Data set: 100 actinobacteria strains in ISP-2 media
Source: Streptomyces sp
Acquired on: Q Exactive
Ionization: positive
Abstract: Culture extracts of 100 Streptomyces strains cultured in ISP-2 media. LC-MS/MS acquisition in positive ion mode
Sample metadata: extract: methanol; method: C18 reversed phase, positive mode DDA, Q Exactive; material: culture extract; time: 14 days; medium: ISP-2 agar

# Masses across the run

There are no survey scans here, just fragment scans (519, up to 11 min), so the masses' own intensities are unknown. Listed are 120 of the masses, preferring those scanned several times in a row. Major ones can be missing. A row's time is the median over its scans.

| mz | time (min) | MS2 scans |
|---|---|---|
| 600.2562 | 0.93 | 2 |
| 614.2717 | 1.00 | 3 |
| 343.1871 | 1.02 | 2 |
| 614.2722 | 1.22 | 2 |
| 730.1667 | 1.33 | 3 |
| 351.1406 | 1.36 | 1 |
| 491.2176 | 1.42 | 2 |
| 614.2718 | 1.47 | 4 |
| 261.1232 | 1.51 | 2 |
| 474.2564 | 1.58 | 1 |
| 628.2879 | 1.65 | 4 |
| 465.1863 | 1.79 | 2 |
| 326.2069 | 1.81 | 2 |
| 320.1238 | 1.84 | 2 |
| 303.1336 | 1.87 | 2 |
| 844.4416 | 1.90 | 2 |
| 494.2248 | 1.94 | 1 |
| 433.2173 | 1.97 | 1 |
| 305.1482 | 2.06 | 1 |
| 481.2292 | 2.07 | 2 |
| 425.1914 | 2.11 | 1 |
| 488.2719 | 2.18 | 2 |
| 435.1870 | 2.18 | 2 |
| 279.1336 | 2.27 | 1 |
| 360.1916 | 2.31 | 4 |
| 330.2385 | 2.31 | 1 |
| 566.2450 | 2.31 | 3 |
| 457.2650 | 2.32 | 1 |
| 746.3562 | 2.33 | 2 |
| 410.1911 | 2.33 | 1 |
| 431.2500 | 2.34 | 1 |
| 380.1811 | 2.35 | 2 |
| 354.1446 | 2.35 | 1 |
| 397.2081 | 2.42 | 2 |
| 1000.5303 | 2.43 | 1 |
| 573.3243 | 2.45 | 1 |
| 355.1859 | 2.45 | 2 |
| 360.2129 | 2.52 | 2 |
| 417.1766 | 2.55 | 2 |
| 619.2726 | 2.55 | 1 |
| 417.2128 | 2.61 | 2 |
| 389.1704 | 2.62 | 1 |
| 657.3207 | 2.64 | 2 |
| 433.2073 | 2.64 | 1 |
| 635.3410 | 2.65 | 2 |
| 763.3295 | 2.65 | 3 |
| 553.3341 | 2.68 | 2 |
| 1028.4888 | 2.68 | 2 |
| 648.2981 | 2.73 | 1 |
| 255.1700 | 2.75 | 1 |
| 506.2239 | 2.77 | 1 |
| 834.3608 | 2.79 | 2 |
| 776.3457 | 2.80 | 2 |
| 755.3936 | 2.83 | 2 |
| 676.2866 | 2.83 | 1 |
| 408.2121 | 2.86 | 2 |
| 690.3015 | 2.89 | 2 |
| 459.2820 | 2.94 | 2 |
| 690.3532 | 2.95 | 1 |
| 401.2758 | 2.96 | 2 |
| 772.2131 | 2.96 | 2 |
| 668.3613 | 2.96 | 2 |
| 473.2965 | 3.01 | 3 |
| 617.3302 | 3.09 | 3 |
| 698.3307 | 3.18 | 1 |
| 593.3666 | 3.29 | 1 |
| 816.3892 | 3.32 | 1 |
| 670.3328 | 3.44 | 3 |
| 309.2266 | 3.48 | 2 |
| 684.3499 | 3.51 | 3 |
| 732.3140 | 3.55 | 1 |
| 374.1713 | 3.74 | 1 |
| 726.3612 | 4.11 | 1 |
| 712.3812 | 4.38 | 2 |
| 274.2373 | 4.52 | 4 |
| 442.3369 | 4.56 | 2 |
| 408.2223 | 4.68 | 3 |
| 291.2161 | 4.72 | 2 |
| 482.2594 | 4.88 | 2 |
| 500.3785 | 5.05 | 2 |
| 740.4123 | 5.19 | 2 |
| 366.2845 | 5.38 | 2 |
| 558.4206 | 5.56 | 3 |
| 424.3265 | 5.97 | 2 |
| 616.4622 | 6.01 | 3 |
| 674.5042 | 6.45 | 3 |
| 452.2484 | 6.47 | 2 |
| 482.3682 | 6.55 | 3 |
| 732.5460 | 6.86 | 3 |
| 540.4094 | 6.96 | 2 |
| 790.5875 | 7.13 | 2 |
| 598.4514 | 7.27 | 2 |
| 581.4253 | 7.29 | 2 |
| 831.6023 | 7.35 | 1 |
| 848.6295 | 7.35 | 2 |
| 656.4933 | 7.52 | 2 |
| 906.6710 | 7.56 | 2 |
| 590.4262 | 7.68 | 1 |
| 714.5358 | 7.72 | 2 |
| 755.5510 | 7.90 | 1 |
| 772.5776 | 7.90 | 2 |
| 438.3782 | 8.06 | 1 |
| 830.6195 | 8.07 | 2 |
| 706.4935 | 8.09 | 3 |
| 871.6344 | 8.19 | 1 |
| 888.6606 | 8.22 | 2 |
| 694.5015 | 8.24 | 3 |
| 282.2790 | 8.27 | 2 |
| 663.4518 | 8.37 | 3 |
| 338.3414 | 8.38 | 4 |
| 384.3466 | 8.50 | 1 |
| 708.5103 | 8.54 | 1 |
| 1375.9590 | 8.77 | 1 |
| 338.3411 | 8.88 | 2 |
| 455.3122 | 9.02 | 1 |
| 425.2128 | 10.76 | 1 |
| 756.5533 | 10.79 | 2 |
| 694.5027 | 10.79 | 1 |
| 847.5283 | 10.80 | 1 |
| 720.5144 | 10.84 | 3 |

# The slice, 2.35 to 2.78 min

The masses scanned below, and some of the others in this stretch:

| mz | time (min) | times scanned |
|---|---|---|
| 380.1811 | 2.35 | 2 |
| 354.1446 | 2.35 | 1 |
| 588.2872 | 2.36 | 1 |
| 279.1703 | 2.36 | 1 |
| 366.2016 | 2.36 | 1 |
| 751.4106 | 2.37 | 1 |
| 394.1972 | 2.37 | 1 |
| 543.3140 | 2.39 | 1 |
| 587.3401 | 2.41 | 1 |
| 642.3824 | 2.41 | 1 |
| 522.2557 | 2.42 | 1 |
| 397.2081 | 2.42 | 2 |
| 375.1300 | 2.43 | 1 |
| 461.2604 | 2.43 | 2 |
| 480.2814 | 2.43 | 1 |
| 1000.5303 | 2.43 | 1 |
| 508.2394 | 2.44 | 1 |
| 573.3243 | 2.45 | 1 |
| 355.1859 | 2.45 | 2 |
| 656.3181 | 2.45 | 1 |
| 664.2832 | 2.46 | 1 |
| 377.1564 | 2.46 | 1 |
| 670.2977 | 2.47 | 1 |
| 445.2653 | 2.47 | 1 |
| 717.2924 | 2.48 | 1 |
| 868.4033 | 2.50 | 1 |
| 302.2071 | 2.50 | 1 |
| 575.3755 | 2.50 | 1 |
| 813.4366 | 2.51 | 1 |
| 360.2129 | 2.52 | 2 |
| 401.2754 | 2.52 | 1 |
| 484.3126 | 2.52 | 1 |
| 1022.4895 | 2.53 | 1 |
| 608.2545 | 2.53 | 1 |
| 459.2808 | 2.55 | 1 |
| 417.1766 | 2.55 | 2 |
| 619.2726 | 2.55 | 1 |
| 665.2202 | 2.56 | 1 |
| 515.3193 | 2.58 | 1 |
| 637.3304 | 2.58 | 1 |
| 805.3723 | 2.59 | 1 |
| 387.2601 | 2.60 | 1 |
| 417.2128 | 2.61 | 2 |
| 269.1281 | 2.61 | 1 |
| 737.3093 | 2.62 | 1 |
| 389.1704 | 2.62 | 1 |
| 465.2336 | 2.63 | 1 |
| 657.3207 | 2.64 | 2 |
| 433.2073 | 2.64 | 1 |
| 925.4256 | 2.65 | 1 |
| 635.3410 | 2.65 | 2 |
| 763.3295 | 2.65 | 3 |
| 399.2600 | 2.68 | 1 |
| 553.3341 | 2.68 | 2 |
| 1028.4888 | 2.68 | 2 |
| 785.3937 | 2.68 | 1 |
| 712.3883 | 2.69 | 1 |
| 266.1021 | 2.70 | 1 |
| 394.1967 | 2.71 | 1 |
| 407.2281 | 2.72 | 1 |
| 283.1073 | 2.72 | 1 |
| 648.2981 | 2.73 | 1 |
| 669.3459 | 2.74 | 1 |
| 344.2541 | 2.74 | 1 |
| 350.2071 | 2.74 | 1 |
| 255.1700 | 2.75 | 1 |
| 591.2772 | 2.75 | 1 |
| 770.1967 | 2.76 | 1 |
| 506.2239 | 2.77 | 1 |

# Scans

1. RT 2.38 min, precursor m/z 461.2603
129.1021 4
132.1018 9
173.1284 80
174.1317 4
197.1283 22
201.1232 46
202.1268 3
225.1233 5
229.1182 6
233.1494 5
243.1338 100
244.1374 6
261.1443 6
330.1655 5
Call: Ion C20H37N4O8+, likely [M+H]+ of C20H36N4O8; structure open. Confidence 0.98.
Annotated peaks:
m/z 132.1018 C6H14NO2+
m/z 173.1284 C8H17N2O2+
m/z 197.1283 C10H17N2O2+
m/z 201.1232 C9H17N2O3+
m/z 225.1233 C11H17N2O3+
m/z 229.1182 C10H17N2O4+
m/z 233.1494 C10H21N2O4+
m/z 243.1338 C11H19N2O4+
m/z 261.1443 C11H21N2O5+
m/z 330.1655 C14H24N3O6+ (C6H13NO2 lost)

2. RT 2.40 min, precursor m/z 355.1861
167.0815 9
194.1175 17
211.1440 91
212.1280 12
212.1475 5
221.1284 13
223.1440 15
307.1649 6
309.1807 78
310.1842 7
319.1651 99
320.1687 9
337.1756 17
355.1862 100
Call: Tentatively CC(C)CC1C(=O)N2CCCC2C2(O)OC(C(=O)O)(C(C)C)C(=O)N12 or a related isomer (C17H26N2O6, [M+H]+). Confidence 0.50.
Candidates for C17H26N2O6 [M+H]+, with the chance of each:
CC(C)CC1C(=O)N2CCCC2C2(O)OC(C(=O)O)(C(C)C)C(=O)N12, p=0.27
other, p=0.73
Annotated peaks:
m/z 167.0815 C8H11N2O2+ (C9H16O4 lost)
m/z 194.1175 C11H16NO2+ (C6H11NO4 lost)
m/z 211.1440 C11H19N2O2+ (C6H8O4 lost)
m/z 212.1280 C11H18NO3+ (C6H9NO3 lost)
m/z 221.1284 C12H17N2O2+ (C5H10O4 lost)
m/z 223.1440 C12H19N2O2+ (C5H8O4 lost)
m/z 307.1649 C16H23N2O4+ (CH4O2 lost)
m/z 309.1807 C16H25N2O4+ (CH2O2 lost)
m/z 319.1651 C17H23N2O4+ (2 H2O lost)
m/z 337.1756 C17H25N2O5+ (H2O lost)
m/z 355.1862 C17H27N2O6+ precursor

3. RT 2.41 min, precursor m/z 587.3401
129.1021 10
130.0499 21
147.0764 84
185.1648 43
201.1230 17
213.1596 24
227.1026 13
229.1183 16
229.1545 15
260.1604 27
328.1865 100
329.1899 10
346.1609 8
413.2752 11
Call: Ion C26H47N6O9+, likely [M+H]+ of C26H46N6O9; structure open. Confidence 0.81. Class: Carboxylic acids and derivatives.
Annotated peaks:
m/z 129.1021 C6H13N2O+
m/z 130.0499 C5H8NO3+
m/z 147.0764 C5H11N2O3+
m/z 185.1648 C10H21N2O+
m/z 201.1230 C9H17N2O3+
m/z 213.1596 C11H21N2O2+
m/z 227.1026 C10H15N2O4+
m/z 229.1183 C10H17N2O4+
m/z 229.1545 C11H21N2O3+
m/z 260.1604 C11H22N3O4+
m/z 328.1865 C15H26N3O5+
m/z 346.1609 C14H24N3O7+

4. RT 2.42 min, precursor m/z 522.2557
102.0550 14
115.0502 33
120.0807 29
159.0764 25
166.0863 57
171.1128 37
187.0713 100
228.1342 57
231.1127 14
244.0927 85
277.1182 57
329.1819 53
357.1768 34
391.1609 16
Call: By mass alone: 159.0764 C6H11N2O3+, 120.0807 C8H10N+, 115.0502 C4H7N2O2+, 102.0550 C4H8NO2+. Possible markers: 120.0807 (phenylalanine immonium). No confident formula. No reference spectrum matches.

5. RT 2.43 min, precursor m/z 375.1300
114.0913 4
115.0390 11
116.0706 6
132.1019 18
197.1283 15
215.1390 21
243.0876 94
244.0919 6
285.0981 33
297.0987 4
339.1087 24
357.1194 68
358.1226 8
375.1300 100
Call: Best ion formula, uncertain: C17H19N4O6+. Confidence 0.70. Class: Pteridines and derivatives.
Candidates for C17H18N4O6 [M+H]+, with the chance of each:
Vitamin B2 aldehyde, Cc1cc2nc3c(=O)[nH]c(=O)nc-3n(CC(O)C(O)C(O)C=O)c2cc1C, p=0.33
Cc1cc2nc3c(=O)[nH]c(=O)nc-3n(CC3OC(O)C(O)C3O)c2cc1C, p=0.13
other, p=0.54
Annotated peaks:
m/z 114.0913 C6H12NO+
m/z 115.0390 C5H7O3+
m/z 116.0706 C5H10NO2+
m/z 243.0876 C12H11N4O2+ (C5H8O4 lost)
m/z 285.0981 C14H13N4O3+ (C3H6O3 lost)
m/z 297.0987 C15H13N4O3+ (C2H6O3 lost)
m/z 339.1087 C17H15N4O4+ (2 H2O lost)
m/z 357.1194 C17H17N4O5+ (H2O lost)
m/z 375.1300 C17H19N4O6+ precursor

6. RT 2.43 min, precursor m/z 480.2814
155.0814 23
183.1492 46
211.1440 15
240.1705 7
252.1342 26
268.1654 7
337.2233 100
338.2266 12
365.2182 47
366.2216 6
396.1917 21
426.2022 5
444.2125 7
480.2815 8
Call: Tentatively CCC(C)C(NC(=O)C1CCCN1C(=O)CNC(=O)C1CCCN1)C(=O)N1CCCC1C(=O)O or a related isomer (C23H37N5O6, [M+H]+). Confidence 0.52. Class: Polypeptides.
Candidates for C23H37N5O6 [M+H]+, with the chance of each:
CCC(C)C(NC(=O)C1CCCN1C(=O)CNC(=O)C1CCCN1)C(=O)N1CCCC1C(=O)O, p=0.41
CC(C)CC(NC(=O)C1CCCN1C(=O)CNC(=O)C1CCCN1)C(=O)N1CCCC1C(=O)O (in silico), p=0.04
other, p=0.55
Annotated peaks:
m/z 155.0814 C7H11N2O2+
m/z 183.1492 C10H19N2O+
m/z 211.1440 C11H19N2O2+
m/z 240.1705 C12H22N3O2+
m/z 252.1342 C12H18N3O3+
m/z 268.1654 C13H22N3O3+
m/z 337.2233 C17H29N4O3+ (C6H9NO3 lost)
m/z 365.2182 C18H29N4O4+ (C5H9NO2 lost)
m/z 480.2815 C23H38N5O6+ precursor

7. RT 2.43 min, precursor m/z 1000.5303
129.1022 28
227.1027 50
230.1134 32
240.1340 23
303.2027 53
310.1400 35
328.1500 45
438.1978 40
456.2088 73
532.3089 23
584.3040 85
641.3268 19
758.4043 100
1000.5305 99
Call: No confident formula. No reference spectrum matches.

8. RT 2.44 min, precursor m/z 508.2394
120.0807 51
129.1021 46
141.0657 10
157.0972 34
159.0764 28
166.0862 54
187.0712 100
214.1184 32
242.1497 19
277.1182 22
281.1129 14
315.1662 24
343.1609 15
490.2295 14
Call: Ion C23H34N5O8+, likely [M+H]+ of C23H33N5O8; structure open. Confidence 0.98. Class: Polypeptides.
Candidates for C23H33N5O8 [M+H]+, with the chance of each:
CC(C)C(NC(=O)CN)C(=O)NCC(=O)NC(CCC(=O)O)C(=O)NC(Cc1ccccc1)C(=O)O (in silico), p=0.12
other, p=0.88
Annotated peaks:
m/z 120.0807 C8H10N+
m/z 129.1021 C6H13N2O+
m/z 141.0657 C6H9N2O2+
m/z 157.0972 C7H13N2O2+
m/z 159.0764 C6H11N2O3+
m/z 166.0862 C9H12NO2+
m/z 187.0712 C7H11N2O4+
m/z 214.1184 C9H16N3O3+
m/z 242.1497 C11H20N3O3+
m/z 277.1182 C14H17N2O4+
m/z 281.1129 C13H17N2O5+
m/z 315.1662 C13H23N4O5+ (C10H11NO3 lost)
m/z 343.1609 C14H23N4O6+ (C9H11NO2 lost)
m/z 490.2295 C23H32N5O7+ (H2O lost)

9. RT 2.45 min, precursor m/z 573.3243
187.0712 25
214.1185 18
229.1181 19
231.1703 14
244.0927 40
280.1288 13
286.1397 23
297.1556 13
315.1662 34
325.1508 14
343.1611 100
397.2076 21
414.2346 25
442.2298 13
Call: Best ion formula, uncertain: C25H45N6O9+. Confidence 0.81.
Candidates for C25H44N6O9 [M+H]+, with the chance of each:
CC(C)CC(N)C(=O)NC(CC(N)=O)C(=O)NC(C(=O)NC(CCC(=O)O)C(=O)NC(C(=O)O)C(C)C)C(C)C, p=0.10
CC(C)CC(N)C(=O)NC(C(=O)NC(C(=O)NC(CCC(N)=O)C(=O)NC(CC(=O)O)C(=O)O)C(C)C)C(C)C, p=0.06
other, p=0.84
Annotated peaks:
m/z 187.0712 C7H11N2O4+
m/z 214.1185 C9H16N3O3+
m/z 229.1181 C10H17N2O4+
m/z 231.1703 C11H23N2O3+
m/z 244.0927 C9H14N3O5+
m/z 280.1288 C13H18N3O4+
m/z 286.1397 C12H20N3O5+
m/z 343.1611 C14H23N4O6+
m/z 397.2076 C18H29N4O6+ (C7H16N2O3 lost)
m/z 414.2346 C18H32N5O6+ (C7H13NO3 lost)
m/z 442.2298 C19H32N5O7+ (C6H13NO2 lost)

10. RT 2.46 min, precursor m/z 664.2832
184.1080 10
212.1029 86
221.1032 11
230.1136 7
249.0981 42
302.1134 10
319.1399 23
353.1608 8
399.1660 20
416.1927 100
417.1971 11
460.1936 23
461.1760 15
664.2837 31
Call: Ion C31H38N9O8+, likely [M+H]+ of C31H37N9O8; structure open. Confidence 1.00. Class: Carboxylic acids and derivatives.
Annotated peaks:
m/z 184.1080 C8H14N3O2+
m/z 212.1029 C9H14N3O3+
m/z 230.1136 C9H16N3O4+
m/z 460.1936 C20H26N7O6+
m/z 664.2837 C31H38N9O8+ precursor

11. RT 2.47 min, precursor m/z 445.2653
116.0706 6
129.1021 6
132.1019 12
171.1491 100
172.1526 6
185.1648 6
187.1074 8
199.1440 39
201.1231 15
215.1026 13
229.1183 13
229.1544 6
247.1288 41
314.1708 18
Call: Ion C20H37N4O7+, likely [M+H]+ of C20H36N4O7; structure open. Confidence 0.95.
Candidates for C20H36N4O7 [M+H]+, with the chance of each:
CC(C)CC(NC(=O)C(CC(=O)O)NC(=O)C(NC(=O)C(N)C(C)C)C(C)C)C(=O)O (in silico), p=0.16
CCC(C)C(NC(=O)C(CC(=O)O)NC(=O)C(NC(=O)C(N)C(C)C)C(C)C)C(=O)O (in silico), p=0.05
other, p=0.79
Annotated peaks:
m/z 116.0706 C5H10NO2+
m/z 129.1021 C6H13N2O+
m/z 132.1019 C6H14NO2+
m/z 171.1491 C9H19N2O+
m/z 185.1648 C10H21N2O+
m/z 187.1074 C8H15N2O3+
m/z 199.1440 C10H19N2O2+
m/z 201.1231 C9H17N2O3+
m/z 215.1026 C9H15N2O4+
m/z 229.1183 C10H17N2O4+
m/z 229.1544 C11H21N2O3+
m/z 247.1288 C10H19N2O5+ (C10H18N2O2 lost)
m/z 314.1708 C14H24N3O5+ (C6H13NO2 lost)

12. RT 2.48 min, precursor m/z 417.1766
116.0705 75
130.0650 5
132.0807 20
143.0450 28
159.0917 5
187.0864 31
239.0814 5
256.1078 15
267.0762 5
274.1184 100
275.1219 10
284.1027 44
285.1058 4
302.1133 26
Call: [M+H]+ of C20H24N4O6; probably NC(CC(=O)O)C(=O)NC(Cc1c[nH]c2ccccc12)C(=O)N1CCCC1C(=O)O or a near isomer. Confidence 0.72. Class: Carboxylic acids and derivatives.
Annotated peaks:
m/z 116.0705 C5H10NO2+
m/z 130.0650 C9H8N+
m/z 132.0807 C9H10N+
m/z 143.0450 C5H7N2O3+
m/z 159.0917 C10H11N2+
m/z 187.0864 C11H11N2O+
m/z 239.0814 C14H11N2O2+ (C6H14N2O4 lost)
m/z 256.1078 C14H14N3O2+ (C6H11NO4 lost)
m/z 267.0762 C15H11N2O3+ (C5H14N2O3 lost)
m/z 274.1184 C14H16N3O3+ (C6H9NO3 lost)
m/z 284.1027 C15H14N3O3+ (C5H11NO3 lost)
m/z 302.1133 C15H16N3O4+ (C5H9NO2 lost)

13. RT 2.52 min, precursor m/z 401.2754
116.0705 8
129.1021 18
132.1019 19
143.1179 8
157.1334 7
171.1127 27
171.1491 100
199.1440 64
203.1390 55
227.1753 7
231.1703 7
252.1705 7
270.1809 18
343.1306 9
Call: Ion C19H37N4O5+, likely [M+H]+ of C19H36N4O5; structure open. Confidence 0.98.
Annotated peaks:
m/z 116.0705 C5H10NO2+
m/z 129.1021 C6H13N2O+
m/z 132.1019 C6H14NO2+
m/z 143.1179 C7H15N2O+
m/z 157.1334 C8H17N2O+
m/z 171.1127 C8H15N2O2+
m/z 171.1491 C9H19N2O+
m/z 199.1440 C10H19N2O2+
m/z 203.1390 C9H19N2O3+ (C10H18N2O2 lost)
m/z 227.1753 C12H23N2O2+ (C7H14N2O3 lost)
m/z 231.1703 C11H23N2O3+ (C8H14N2O2 lost)
m/z 252.1705 C13H22N3O2+ (C6H15NO3 lost)
m/z 270.1809 C13H24N3O3+ (C6H13NO2 lost)

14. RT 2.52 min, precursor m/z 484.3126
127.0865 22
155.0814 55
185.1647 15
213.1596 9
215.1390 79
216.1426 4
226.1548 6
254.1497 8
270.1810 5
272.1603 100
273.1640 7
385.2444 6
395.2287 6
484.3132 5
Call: Ion C23H42N5O6+, likely [M+H]+ of C23H41N5O6; structure open. Confidence 1.00. Class: Polypeptides.
Candidates for C23H41N5O6 [M+H]+, with the chance of each:
CC(C)CC(NC(=O)C(N)C(C)C)C(=O)NCC(=O)N1CCCC1C(=O)NC(C(=O)O)C(C)C, p=0.21
CCC(C)C(NC(=O)C(N)C(C)C)C(=O)NCC(=O)N1CCCC1C(=O)NC(C(=O)O)C(C)C (in silico), p=0.06
CCC(C)C(N)C(=O)NC(C(=O)NCC(=O)N1CCCC1C(=O)NC(C(=O)O)C(C)C)C(C)C (in silico), p=0.03
other, p=0.70
Annotated peaks:
m/z 127.0865 C6H11N2O+
m/z 155.0814 C7H11N2O2+
m/z 185.1647 C10H21N2O+
m/z 213.1596 C11H21N2O2+
m/z 215.1390 C10H19N2O3+
m/z 226.1548 C11H20N3O2+
m/z 254.1497 C12H20N3O3+
m/z 270.1810 C13H24N3O3+
m/z 272.1603 C12H22N3O4+
m/z 385.2444 C18H33N4O5+ (C5H9NO lost)
m/z 395.2287 C19H31N4O5+ (C4H11NO lost)
m/z 484.3132 C23H42N5O6+ precursor

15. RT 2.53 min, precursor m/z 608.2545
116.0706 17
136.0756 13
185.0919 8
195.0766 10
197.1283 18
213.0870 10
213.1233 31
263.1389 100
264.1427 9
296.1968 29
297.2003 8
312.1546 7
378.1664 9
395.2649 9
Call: Ion C27H38N5O11+, likely [M+H]+ of C27H37N5O11; structure open. Confidence 0.93. Class: Polypeptides.
Candidates for C27H37N5O11 [M+H]+, with the chance of each:
CC(O)C(NC(=O)C(N)CCC(=O)O)C(=O)NC(CC(=O)O)C(=O)N1CCCC1C(=O)NC(Cc1ccccc1)C(=O)O (in silico), p=0.14
other, p=0.86
Annotated peaks:
m/z 116.0706 C5H10NO2+
m/z 136.0756 C8H10NO+
m/z 185.0919 C8H13N2O3+
m/z 195.0766 C9H11N2O3+
m/z 197.1283 C10H17N2O2+
m/z 213.0870 C9H13N2O4+
m/z 213.1233 C10H17N2O3+
m/z 263.1389 C14H19N2O3+
m/z 296.1968 C15H26N3O3+
m/z 312.1546 C14H22N3O5+
m/z 378.1664 C18H24N3O6+

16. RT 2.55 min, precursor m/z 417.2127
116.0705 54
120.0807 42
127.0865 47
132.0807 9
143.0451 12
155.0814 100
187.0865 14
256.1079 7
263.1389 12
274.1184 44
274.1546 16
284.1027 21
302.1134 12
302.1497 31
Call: Ion C21H29N4O5+, likely [M+H]+ of C21H28N4O5; structure open. Confidence 0.98. Class: Polypeptides.
Candidates for C21H28N4O5 [M+H]+, with the chance of each:
NCC(=O)N1CCCC1C(=O)NC(Cc1ccccc1)C(=O)N1CCCC1C(=O)O (in silico), p=0.16
other, p=0.84
Annotated peaks:
m/z 116.0705 C5H10NO2+
m/z 120.0807 C8H10N+
m/z 127.0865 C6H11N2O+
m/z 132.0807 C9H10N+
m/z 143.0451 C5H7N2O3+
m/z 155.0814 C7H11N2O2+
m/z 187.0865 C11H11N2O+
m/z 256.1079 C14H14N3O2+ (C7H15NO3 lost)
m/z 263.1389 C14H19N2O3+ (C7H10N2O2 lost)
m/z 274.1184 C14H16N3O3+ (C7H13NO2 lost)
m/z 274.1546 C15H20N3O2+ (C6H9NO3 lost)
m/z 284.1027 C15H14N3O3+ (C6H15NO2 lost)
m/z 302.1134 C15H16N3O4+ (C6H13NO lost)
m/z 302.1497 C16H20N3O3+ (C5H9NO2 lost)

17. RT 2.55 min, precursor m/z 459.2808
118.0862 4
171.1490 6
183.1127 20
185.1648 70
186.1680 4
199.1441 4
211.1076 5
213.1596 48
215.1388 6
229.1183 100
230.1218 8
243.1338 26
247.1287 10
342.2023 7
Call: Ion C21H39N4O7+, likely [M+H]+ of C21H38N4O7; structure open. Confidence 0.87.
Annotated peaks:
m/z 118.0862 C5H12NO2+
m/z 171.1490 C9H19N2O+
m/z 183.1127 C9H15N2O2+
m/z 185.1648 C10H21N2O+
m/z 211.1076 C10H15N2O3+
m/z 213.1596 C11H21N2O2+
m/z 215.1388 C10H19N2O3+
m/z 229.1183 C10H17N2O4+
m/z 243.1338 C11H19N2O4+
m/z 247.1287 C10H19N2O5+
m/z 342.2023 C16H28N3O5+ (C5H11NO2 lost)

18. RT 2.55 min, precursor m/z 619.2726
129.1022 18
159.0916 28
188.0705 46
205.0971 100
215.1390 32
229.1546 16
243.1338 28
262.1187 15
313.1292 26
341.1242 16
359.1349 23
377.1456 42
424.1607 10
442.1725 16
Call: Ion C28H39N6O10+, likely [M+H]+ of C28H38N6O10; structure open. Confidence 0.99. Class: Polypeptides.
Annotated peaks:
m/z 129.1022 C6H13N2O+
m/z 159.0916 C10H11N2+
m/z 188.0705 C11H10NO2+
m/z 205.0971 C11H13N2O2+
m/z 215.1390 C10H19N2O3+
m/z 229.1546 C11H21N2O3+
m/z 243.1338 C11H19N2O4+
m/z 262.1187 C13H16N3O3+

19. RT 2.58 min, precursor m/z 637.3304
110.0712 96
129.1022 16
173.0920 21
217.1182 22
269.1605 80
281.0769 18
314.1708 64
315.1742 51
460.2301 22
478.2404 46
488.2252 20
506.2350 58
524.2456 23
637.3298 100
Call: By mass alone: 173.0920 C7H13N2O3+, 110.0712 C5H8N3+. Possible markers: 110.0712 (histidine immonium). No confident formula. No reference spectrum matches.

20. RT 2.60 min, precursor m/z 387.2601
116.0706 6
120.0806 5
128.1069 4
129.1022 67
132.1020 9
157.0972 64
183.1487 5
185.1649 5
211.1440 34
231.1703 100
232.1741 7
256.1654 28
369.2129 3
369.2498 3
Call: Ion C18H35N4O5+, likely [M+H]+ of C18H34N4O5; structure open. Confidence 0.98. Class: Polypeptides.
Candidates for C18H34N4O5 [M+H]+, with the chance of each:
CC(C)CC(NC(=O)C(NC(=O)C(NC(=O)CN)C(C)C)C(C)C)C(=O)O (in silico), p=0.09
CCC(C)C(NC(=O)C(NC(=O)C(NC(=O)CN)C(C)C)C(C)C)C(=O)O (in silico), p=0.06
other, p=0.85
Annotated peaks:
m/z 116.0706 C5H10NO2+
m/z 120.0806 C8H10N+
m/z 129.1022 C6H13N2O+
m/z 132.1020 C6H14NO2+
m/z 157.0972 C7H13N2O2+
m/z 183.1487 C10H19N2O+
m/z 185.1649 C10H21N2O+
m/z 211.1440 C11H19N2O2+ (C7H16N2O3 lost)
m/z 231.1703 C11H23N2O3+ (C7H12N2O2 lost)
m/z 256.1654 C12H22N3O3+ (C6H13NO2 lost)

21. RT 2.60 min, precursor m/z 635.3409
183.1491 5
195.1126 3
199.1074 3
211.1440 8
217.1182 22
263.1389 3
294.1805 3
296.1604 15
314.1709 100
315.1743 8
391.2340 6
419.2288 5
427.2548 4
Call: Ion C30H47N6O9+, likely [M+H]+ of C30H46N6O9; structure open. Confidence 0.93. Class: Polypeptides.
Candidates for C30H46N6O9 [M+H]+, with the chance of each:
CC(C)CC(NC(=O)C1CCCN1C(=O)C1CCC(=O)N1)C(=O)N1CCCC1C(=O)N1CCCC1C(=O)NC(C(=O)O)C(C)O (in silico), p=0.13
CCC(C)C(NC(=O)C1CCCN1C(=O)C1CCC(=O)N1)C(=O)N1CCCC1C(=O)N1CCCC1C(=O)NC(C(=O)O)C(C)O (in silico), p=0.03
other, p=0.84
Annotated peaks:
m/z 183.1491 C10H19N2O+
m/z 211.1440 C11H19N2O2+
m/z 217.1182 C9H17N2O4+
m/z 296.1604 C14H22N3O4+
m/z 314.1709 C14H24N3O5+

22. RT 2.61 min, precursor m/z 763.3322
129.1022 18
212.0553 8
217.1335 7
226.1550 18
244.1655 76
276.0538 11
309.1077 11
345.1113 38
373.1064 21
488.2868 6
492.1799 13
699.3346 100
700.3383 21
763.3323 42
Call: Best ion formula, uncertain: C35H51N6O11S+. Confidence 0.59.
Annotated peaks:
m/z 129.1022 C6H13N2O+
m/z 212.0553 C9H10NO5+
m/z 217.1335 C13H17N2O+
m/z 226.1550 C11H20N3O2+
m/z 244.1655 C11H22N3O3+
m/z 309.1077 C14H17N2O6+
m/z 492.1799 C23H30N3O7S+
m/z 763.3323 C35H51N6O11S+ precursor

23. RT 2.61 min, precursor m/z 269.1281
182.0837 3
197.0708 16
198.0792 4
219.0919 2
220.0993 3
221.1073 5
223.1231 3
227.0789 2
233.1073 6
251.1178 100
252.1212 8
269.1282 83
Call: Tentatively 5-(9H-pyrido[3,4-b]indol-1-yl)pent-2-ene-1,5-diol, OCC=CCC(O)c1nccc2c1[nH]c1ccccc12 or a related isomer (C16H16N2O2, [M+H]+). Confidence 0.51. Class: Harmala alkaloids.
Candidates for C16H16N2O2 [M+H]+, with the chance of each:
5-(9H-pyrido[3,4-b]indol-1-yl)pent-2-ene-1,5-diol, OCC=CCC(O)c1nccc2c1[nH]c1ccccc12, p=0.34
C=C(CO)CC(O)c1nccc2c1[nH]c1ccccc12 (in silico), p=0.05
[(2R,5S)-5-(9H-pyrido[3,4-b]indol-1-yl)oxolan-2-yl]methanol, OCC1CCC(c2nccc3c2[nH]c2ccccc23)O1, p=0.04
other, p=0.57
Annotated peaks:
m/z 197.0708 C12H9N2O+ (C4H8O lost)
m/z 221.1073 C15H13N2+ (CH4O2 lost)
m/z 233.1073 C16H13N2+ (2 H2O lost)
m/z 251.1178 C16H15N2O+ (H2O lost)
m/z 269.1282 C16H17N2O2+ precursor

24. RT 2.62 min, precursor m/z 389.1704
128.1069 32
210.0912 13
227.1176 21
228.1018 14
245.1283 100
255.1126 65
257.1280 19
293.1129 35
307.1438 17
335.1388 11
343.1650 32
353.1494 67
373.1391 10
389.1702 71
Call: The ion is C20H25N2O6+. Confidence 0.99.
Annotated peaks:
m/z 128.1069 C7H14NO+
m/z 210.0912 C14H12NO+ (C6H13NO5 lost)
m/z 227.1176 C14H15N2O+ (C6H10O5 lost)
m/z 228.1018 C14H14NO2+ (C6H11NO4 lost)
m/z 245.1283 C14H17N2O2+ (C6H8O4 lost)
m/z 255.1126 C15H15N2O2+ (C5H10O4 lost)
m/z 257.1280 C15H17N2O2+ (C5H8O4 lost)
m/z 293.1129 C14H17N2O5+ (C6H8O lost)
m/z 307.1438 C19H19N2O2+
m/z 335.1388 C20H19N2O3+ (3 H2O lost)
m/z 343.1650 C19H23N2O4+ (CH2O2 lost)
m/z 353.1494 C20H21N2O4+ (2 H2O lost)
m/z 373.1391 C19H21N2O6+ (CH4 lost)
m/z 389.1702 C20H25N2O6+ precursor

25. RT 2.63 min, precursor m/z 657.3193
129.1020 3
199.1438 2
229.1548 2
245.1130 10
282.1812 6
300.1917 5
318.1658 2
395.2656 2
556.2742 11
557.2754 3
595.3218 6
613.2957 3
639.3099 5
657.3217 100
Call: Elutes with scan 21, and together they fit one molecule, C30H46N6O9, as [M+H]+ there and [M+Na]+ here. So this ion is probably C30H46N6NaO9+.
Annotated peaks:
m/z 129.1020 C6H13N2O+
m/z 199.1438 C10H19N2O2+
m/z 229.1548 C11H21N2O3+
m/z 282.1812 C14H24N3O3+
m/z 300.1917 C14H26N3O4+
m/z 595.3218 C29H44N6NaO6+ (CH2O3 lost)
m/z 639.3099 C30H44N6NaO8+ (H2O lost)
m/z 657.3217 C30H46N6NaO9+ precursor

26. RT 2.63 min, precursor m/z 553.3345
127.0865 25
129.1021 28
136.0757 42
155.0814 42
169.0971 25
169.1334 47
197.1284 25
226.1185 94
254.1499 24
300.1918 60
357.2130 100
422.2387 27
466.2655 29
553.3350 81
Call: Ion C26H45N6O7+, likely [M+H]+ of C26H44N6O7; structure open. Confidence 0.83. Class: Polypeptides.
Candidates for C26H44N6O7 [M+H]+, with the chance of each:
CC(C)CC(NC(=O)C(C)NC(=O)C1CCCN1C(=O)CNC(=O)C(NC(=O)C1CCCN1)C(C)C)C(=O)O (in silico), p=0.12
CCC(C)C(NC(=O)C(C)NC(=O)C1CCCN1C(=O)CNC(=O)C(NC(=O)C1CCCN1)C(C)C)C(=O)O (in silico), p=0.03
other, p=0.85
Annotated peaks:
m/z 127.0865 C6H11N2O+
m/z 129.1021 C6H13N2O+
m/z 136.0757 C8H10NO+
m/z 155.0814 C7H11N2O2+
m/z 169.0971 C8H13N2O2+
m/z 169.1334 C9H17N2O+
m/z 197.1284 C10H17N2O2+
m/z 226.1185 C10H16N3O3+
m/z 254.1499 C12H20N3O3+
m/z 300.1918 C14H26N3O4+
m/z 357.2130 C16H29N4O5+ (C10H16N2O2 lost)
m/z 422.2387 C20H32N5O5+ (C6H13NO2 lost)
m/z 466.2655 C22H36N5O6+ (C4H9NO lost)
m/z 553.3350 C26H45N6O7+ precursor

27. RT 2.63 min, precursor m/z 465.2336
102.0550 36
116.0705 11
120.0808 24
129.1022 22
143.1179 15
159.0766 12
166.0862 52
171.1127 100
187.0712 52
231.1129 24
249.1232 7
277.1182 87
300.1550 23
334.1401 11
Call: Ion C22H33N4O7+, likely [M+H]+ of C22H32N4O7; structure open. Confidence 0.99. Class: Polypeptides.
Annotated peaks:
m/z 102.0550 C4H8NO2+
m/z 116.0705 C5H10NO2+
m/z 120.0808 C8H10N+
m/z 129.1022 C6H13N2O+
m/z 143.1179 C7H15N2O+
m/z 159.0766 C6H11N2O3+
m/z 166.0862 C9H12NO2+
m/z 171.1127 C8H15N2O2+
m/z 187.0712 C7H11N2O4+
m/z 231.1129 C13H15N2O2+
m/z 249.1232 C13H17N2O3+
m/z 277.1182 C14H17N2O4+ (C8H16N2O3 lost)
m/z 300.1550 C13H22N3O5+ (C9H11NO2 lost)
m/z 334.1401 C16H20N3O5+ (C6H13NO2 lost)

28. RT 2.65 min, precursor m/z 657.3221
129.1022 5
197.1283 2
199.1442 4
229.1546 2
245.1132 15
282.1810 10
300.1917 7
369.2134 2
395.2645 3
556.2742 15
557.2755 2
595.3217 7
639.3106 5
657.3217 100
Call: Elutes with scan 21, and the two masses fit one molecule, C30H46N6O9, as [M+H]+ there and [M+Na]+ here. That would make the ion C30H46N6NaO9+.
Annotated peaks:
m/z 129.1022 C6H13N2O+
m/z 197.1283 C10H17N2O2+
m/z 199.1442 C10H19N2O2+
m/z 229.1546 C11H21N2O3+
m/z 282.1810 C14H24N3O3+
m/z 595.3217 C29H44N6NaO6+ (CH2O3 lost)
m/z 639.3106 C30H44N6NaO8+ (H2O lost)
m/z 657.3217 C30H46N6NaO9+ precursor

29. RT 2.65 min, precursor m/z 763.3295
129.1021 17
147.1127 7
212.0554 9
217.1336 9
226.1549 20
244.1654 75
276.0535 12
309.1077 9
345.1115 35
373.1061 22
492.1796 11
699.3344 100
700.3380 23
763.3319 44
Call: Best ion formula, uncertain: C35H51N6O11S+. Confidence 0.59.
Annotated peaks:
m/z 129.1021 C6H13N2O+
m/z 147.1127 C6H15N2O2+
m/z 212.0554 C9H10NO5+
m/z 217.1336 C13H17N2O+
m/z 226.1549 C11H20N3O2+
m/z 244.1654 C11H22N3O3+
m/z 309.1077 C14H17N2O6+
m/z 492.1796 C23H30N3O7S+
m/z 763.3319 C35H51N6O11S+ precursor

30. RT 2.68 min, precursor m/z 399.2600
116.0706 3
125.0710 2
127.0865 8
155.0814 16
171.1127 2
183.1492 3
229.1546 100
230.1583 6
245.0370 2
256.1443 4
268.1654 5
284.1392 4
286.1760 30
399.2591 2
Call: Ion C19H35N4O5+, likely [M+H]+ of C19H34N4O5; structure open. Confidence 0.94. Class: Polypeptides.
Candidates for C19H34N4O5 [M+H]+, with the chance of each:
CC(C)CC(N)C(=O)NCC(=O)N1CCCC1C(=O)NC(CC(C)C)C(=O)O (in silico), p=0.04
CCC(C)C(NC(=O)C1CCCN1C(=O)CNC(=O)C(N)CC(C)C)C(=O)O (in silico), p=0.03
CCC(C)C(N)C(=O)NCC(=O)N1CCCC1C(=O)NC(CC(C)C)C(=O)O (in silico), p=0.03
other, p=0.90
Annotated peaks:
m/z 127.0865 C6H11N2O+
m/z 155.0814 C7H11N2O2+
m/z 229.1546 C11H21N2O3+ (C8H14N2O2 lost)
m/z 268.1654 C13H22N3O3+ (C6H13NO2 lost)
m/z 286.1760 C13H24N3O4+ (C6H11NO lost)
m/z 399.2591 C19H35N4O5+ precursor

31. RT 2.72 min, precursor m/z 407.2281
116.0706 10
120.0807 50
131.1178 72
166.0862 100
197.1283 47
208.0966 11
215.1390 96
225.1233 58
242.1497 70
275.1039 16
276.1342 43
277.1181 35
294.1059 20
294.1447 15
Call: Ion C20H31N4O5+, likely [M+H]+ of C20H30N4O5; structure open. Confidence 0.78.
Candidates for C20H30N4O5 [M+H]+, with the chance of each:
Gln-Ile-Phe, CCC(C)C(NC(=O)C(N)CCC(N)=O)C(=O)NC(Cc1ccccc1)C(=O)O, p=0.10
Gln-Leu-Phe, CC(C)CC(NC(=O)C(N)CCC(N)=O)C(=O)NC(Cc1ccccc1)C(=O)O, p=0.09
Leu-Gln-Phe, CC(C)CC(N)C(=O)NC(CCC(N)=O)C(=O)NC(Cc1ccccc1)C(=O)O, p=0.08
Ile-Gln-Phe, CCC(C)C(N)C(=O)NC(CCC(N)=O)C(=O)NC(Cc1ccccc1)C(=O)O, p=0.06
other, p=0.67
Annotated peaks:
m/z 116.0706 C5H10NO2+
m/z 120.0807 C8H10N+
m/z 131.1178 C6H15N2O+
m/z 166.0862 C9H12NO2+
m/z 197.1283 C10H17N2O2+
m/z 208.0966 C11H14NO3+ (C9H17N3O2 lost)
m/z 215.1390 C10H19N2O3+ (C10H12N2O2 lost)
m/z 225.1233 C11H17N2O3+ (C9H14N2O2 lost)
m/z 242.1497 C11H20N3O3+ (C9H11NO2 lost)
m/z 275.1039 C14H15N2O4+ (C6H16N2O lost)
m/z 276.1342 C14H18N3O3+ (C6H13NO2 lost)
m/z 277.1181 C14H17N2O4+ (C6H14N2O lost)
m/z 294.1447 C14H20N3O4+ (C6H11NO lost)

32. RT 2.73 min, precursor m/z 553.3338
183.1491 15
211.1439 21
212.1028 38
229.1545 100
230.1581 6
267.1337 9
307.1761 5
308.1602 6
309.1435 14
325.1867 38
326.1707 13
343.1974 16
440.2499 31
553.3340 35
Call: Ion C26H45N6O7+, likely [M+H]+ of C26H44N6O7; structure open. Confidence 1.00.
Annotated peaks:
m/z 183.1491 C10H19N2O+
m/z 211.1439 C11H19N2O2+
m/z 212.1028 C9H14N3O3+
m/z 229.1545 C11H21N2O3+
m/z 267.1337 C13H19N2O4+
m/z 308.1602 C15H22N3O4+
m/z 309.1435 C15H21N2O5+
m/z 325.1867 C15H25N4O4+
m/z 326.1707 C15H24N3O5+
m/z 343.1974 C15H27N4O5+
m/z 440.2499 C20H34N5O6+ (C6H11NO lost)
m/z 553.3340 C26H45N6O7+ precursor

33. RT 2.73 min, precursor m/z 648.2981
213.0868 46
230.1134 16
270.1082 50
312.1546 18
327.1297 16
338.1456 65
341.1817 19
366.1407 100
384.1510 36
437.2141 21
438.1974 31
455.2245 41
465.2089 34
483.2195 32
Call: Ion C29H42N7O10+, likely [M+H]+ of C29H41N7O10; structure open. Confidence 0.90.
Annotated peaks:
m/z 213.0868 C9H13N2O4+
m/z 230.1134 C9H16N3O4+
m/z 270.1082 C11H16N3O5+
m/z 312.1546 C14H22N3O5+
m/z 384.1510 C15H22N5O7+
m/z 438.1974 C19H28N5O7+
m/z 455.2245 C19H31N6O7+ (C10H11NO3 lost)
m/z 465.2089 C20H29N6O7+ (C9H13NO3 lost)
m/z 483.2195 C20H31N6O8+ (C9H11NO2 lost)

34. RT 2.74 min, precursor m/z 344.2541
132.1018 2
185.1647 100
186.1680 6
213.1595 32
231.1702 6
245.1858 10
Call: Tentatively Ile-Val-Leu, CCC(C)C(N)C(=O)NC(C(=O)NC(CC(C)C)C(=O)O)C(C)C or a related isomer (C17H33N3O4, [M+H]+). Confidence 0.50. Class: Polypeptides.
Annotated peaks:
m/z 185.1647 C10H21N2O+ (C7H13NO3 lost)
m/z 213.1595 C11H21N2O2+ (C6H13NO2 lost)
m/z 231.1702 C11H23N2O3+ (C6H11NO lost)
m/z 245.1858 C12H25N2O3+ (C5H9NO lost)

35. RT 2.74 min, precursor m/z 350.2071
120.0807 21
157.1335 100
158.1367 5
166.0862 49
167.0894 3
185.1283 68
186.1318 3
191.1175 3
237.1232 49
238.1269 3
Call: Tentatively Ala-Leu-Phe, CC(C)CC(NC(=O)C(C)N)C(=O)NC(Cc1ccccc1)C(=O)O or a related isomer (C18H27N3O4, [M+H]+). Confidence 0.51. Class: Polypeptides.
Annotated peaks:
m/z 120.0807 C8H10N+
m/z 157.1335 C8H17N2O+ (C10H11NO3 lost)
m/z 166.0862 C9H12NO2+ (C9H16N2O2 lost)
m/z 185.1283 C9H17N2O2+ (C9H11NO2 lost)
m/z 237.1232 C12H17N2O3+ (C6H11NO lost)

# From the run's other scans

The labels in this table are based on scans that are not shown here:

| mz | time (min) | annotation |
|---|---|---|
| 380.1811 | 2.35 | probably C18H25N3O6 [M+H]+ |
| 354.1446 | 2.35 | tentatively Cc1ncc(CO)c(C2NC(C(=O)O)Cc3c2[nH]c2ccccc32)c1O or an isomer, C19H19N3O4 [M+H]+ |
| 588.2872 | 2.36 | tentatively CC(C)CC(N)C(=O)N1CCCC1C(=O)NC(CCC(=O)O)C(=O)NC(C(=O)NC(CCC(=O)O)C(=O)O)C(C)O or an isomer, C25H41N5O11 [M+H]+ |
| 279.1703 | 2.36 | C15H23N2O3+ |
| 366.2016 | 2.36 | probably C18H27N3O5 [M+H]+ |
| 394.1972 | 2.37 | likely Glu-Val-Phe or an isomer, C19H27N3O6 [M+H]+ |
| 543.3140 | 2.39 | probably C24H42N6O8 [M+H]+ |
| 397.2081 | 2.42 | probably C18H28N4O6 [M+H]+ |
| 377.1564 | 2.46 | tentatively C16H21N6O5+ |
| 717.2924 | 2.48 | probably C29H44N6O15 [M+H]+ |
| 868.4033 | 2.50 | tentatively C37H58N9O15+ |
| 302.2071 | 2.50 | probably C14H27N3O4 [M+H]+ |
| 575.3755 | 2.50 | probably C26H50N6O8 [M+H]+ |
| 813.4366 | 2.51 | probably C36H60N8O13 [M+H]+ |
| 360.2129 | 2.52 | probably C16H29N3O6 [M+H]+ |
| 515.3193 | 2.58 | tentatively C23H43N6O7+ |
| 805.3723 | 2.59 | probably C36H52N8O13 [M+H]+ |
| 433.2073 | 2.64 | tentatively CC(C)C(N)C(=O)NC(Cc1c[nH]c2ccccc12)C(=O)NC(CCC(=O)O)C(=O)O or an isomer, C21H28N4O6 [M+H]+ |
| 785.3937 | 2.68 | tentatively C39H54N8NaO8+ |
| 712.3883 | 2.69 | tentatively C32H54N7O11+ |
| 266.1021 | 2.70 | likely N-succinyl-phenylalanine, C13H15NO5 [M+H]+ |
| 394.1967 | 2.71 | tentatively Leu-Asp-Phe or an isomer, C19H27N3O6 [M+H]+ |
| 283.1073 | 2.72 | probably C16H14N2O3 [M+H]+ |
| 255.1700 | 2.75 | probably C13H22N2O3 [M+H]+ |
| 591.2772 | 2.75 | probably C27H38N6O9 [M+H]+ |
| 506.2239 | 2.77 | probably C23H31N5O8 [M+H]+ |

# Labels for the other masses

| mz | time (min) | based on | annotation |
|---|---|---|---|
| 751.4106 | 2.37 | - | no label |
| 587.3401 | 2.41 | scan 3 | probably C26H46N6O9 [M+H]+ |
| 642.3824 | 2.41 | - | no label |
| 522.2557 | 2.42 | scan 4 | no label |
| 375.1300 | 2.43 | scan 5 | tentatively C17H19N4O6+ |
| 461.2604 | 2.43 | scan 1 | probably C20H36N4O8 [M+H]+ |
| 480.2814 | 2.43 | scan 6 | tentatively CCC(C)C(NC(=O)C1CCCN1C(=O)CNC(=O)C1CCCN1)C(=O)N1CCCC1C(=O)O or an isomer, C23H37N5O6 [M+H]+ |
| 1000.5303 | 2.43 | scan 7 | no label |
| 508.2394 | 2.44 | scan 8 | probably C23H33N5O8 [M+H]+ |
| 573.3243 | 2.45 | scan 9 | tentatively C25H45N6O9+ |
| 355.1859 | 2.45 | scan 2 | tentatively CC(C)CC1C(=O)N2CCCC2C2(O)OC(C(=O)O)(C(C)C)C(=O)N12 or an isomer, C17H26N2O6 [M+H]+ |
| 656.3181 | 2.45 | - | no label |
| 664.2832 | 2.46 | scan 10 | probably C31H37N9O8 [M+H]+ |
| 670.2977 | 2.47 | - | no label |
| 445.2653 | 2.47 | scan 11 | probably C20H36N4O7 [M+H]+ |
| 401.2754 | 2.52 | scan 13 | probably C19H36N4O5 [M+H]+ |
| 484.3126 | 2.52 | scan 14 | probably C23H41N5O6 [M+H]+ |
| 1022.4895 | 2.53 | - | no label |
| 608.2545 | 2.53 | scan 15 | probably C27H37N5O11 [M+H]+ |
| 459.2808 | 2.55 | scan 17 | probably C21H38N4O7 [M+H]+ |
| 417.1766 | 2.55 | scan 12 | likely NC(CC(=O)O)C(=O)NC(Cc1c[nH]c2ccccc12)C(=O)N1CCCC1C(=O)O or an isomer, C20H24N4O6 [M+H]+ |
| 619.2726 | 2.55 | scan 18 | probably C28H38N6O10 [M+H]+ |
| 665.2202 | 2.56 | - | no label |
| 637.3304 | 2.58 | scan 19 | no label |
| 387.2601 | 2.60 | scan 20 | probably C18H34N4O5 [M+H]+ |
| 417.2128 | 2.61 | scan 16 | probably C21H28N4O5 [M+H]+ |
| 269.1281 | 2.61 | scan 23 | tentatively 5-(9H-pyrido[3,4-b]indol-1-yl)pent-2-ene-1,5-diol or an isomer, C16H16N2O2 [M+H]+ |
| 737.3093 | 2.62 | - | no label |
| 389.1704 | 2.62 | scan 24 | C20H25N2O6+ |
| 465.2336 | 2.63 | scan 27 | probably C22H32N4O7 [M+H]+ |
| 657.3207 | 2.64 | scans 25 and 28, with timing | probably [M+Na]+ of the molecule that gives 635.3410 (C30H46N6O9) |
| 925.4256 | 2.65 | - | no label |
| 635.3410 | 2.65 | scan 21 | probably C30H46N6O9 [M+H]+ |
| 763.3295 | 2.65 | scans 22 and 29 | tentatively C35H51N6O11S+ |
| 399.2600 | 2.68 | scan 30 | probably C19H34N4O5 [M+H]+ |
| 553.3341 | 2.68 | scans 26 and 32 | probably C26H44N6O7 [M+H]+ |
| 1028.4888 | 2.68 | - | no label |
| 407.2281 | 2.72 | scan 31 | probably C20H30N4O5 [M+H]+ |
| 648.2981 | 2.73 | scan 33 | probably C29H41N7O10 [M+H]+ |
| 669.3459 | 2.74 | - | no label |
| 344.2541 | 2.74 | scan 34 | tentatively Ile-Val-Leu or an isomer, C17H33N3O4 [M+H]+ |
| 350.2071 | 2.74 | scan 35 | tentatively Ala-Leu-Phe or an isomer, C18H27N3O4 [M+H]+ |
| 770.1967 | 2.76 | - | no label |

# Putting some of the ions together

- At 2.65 min, 2 masses probably come from one molecule, C30H46N6O9: 635.3410 [M+H]+ and 657.3207 [M+Na]+.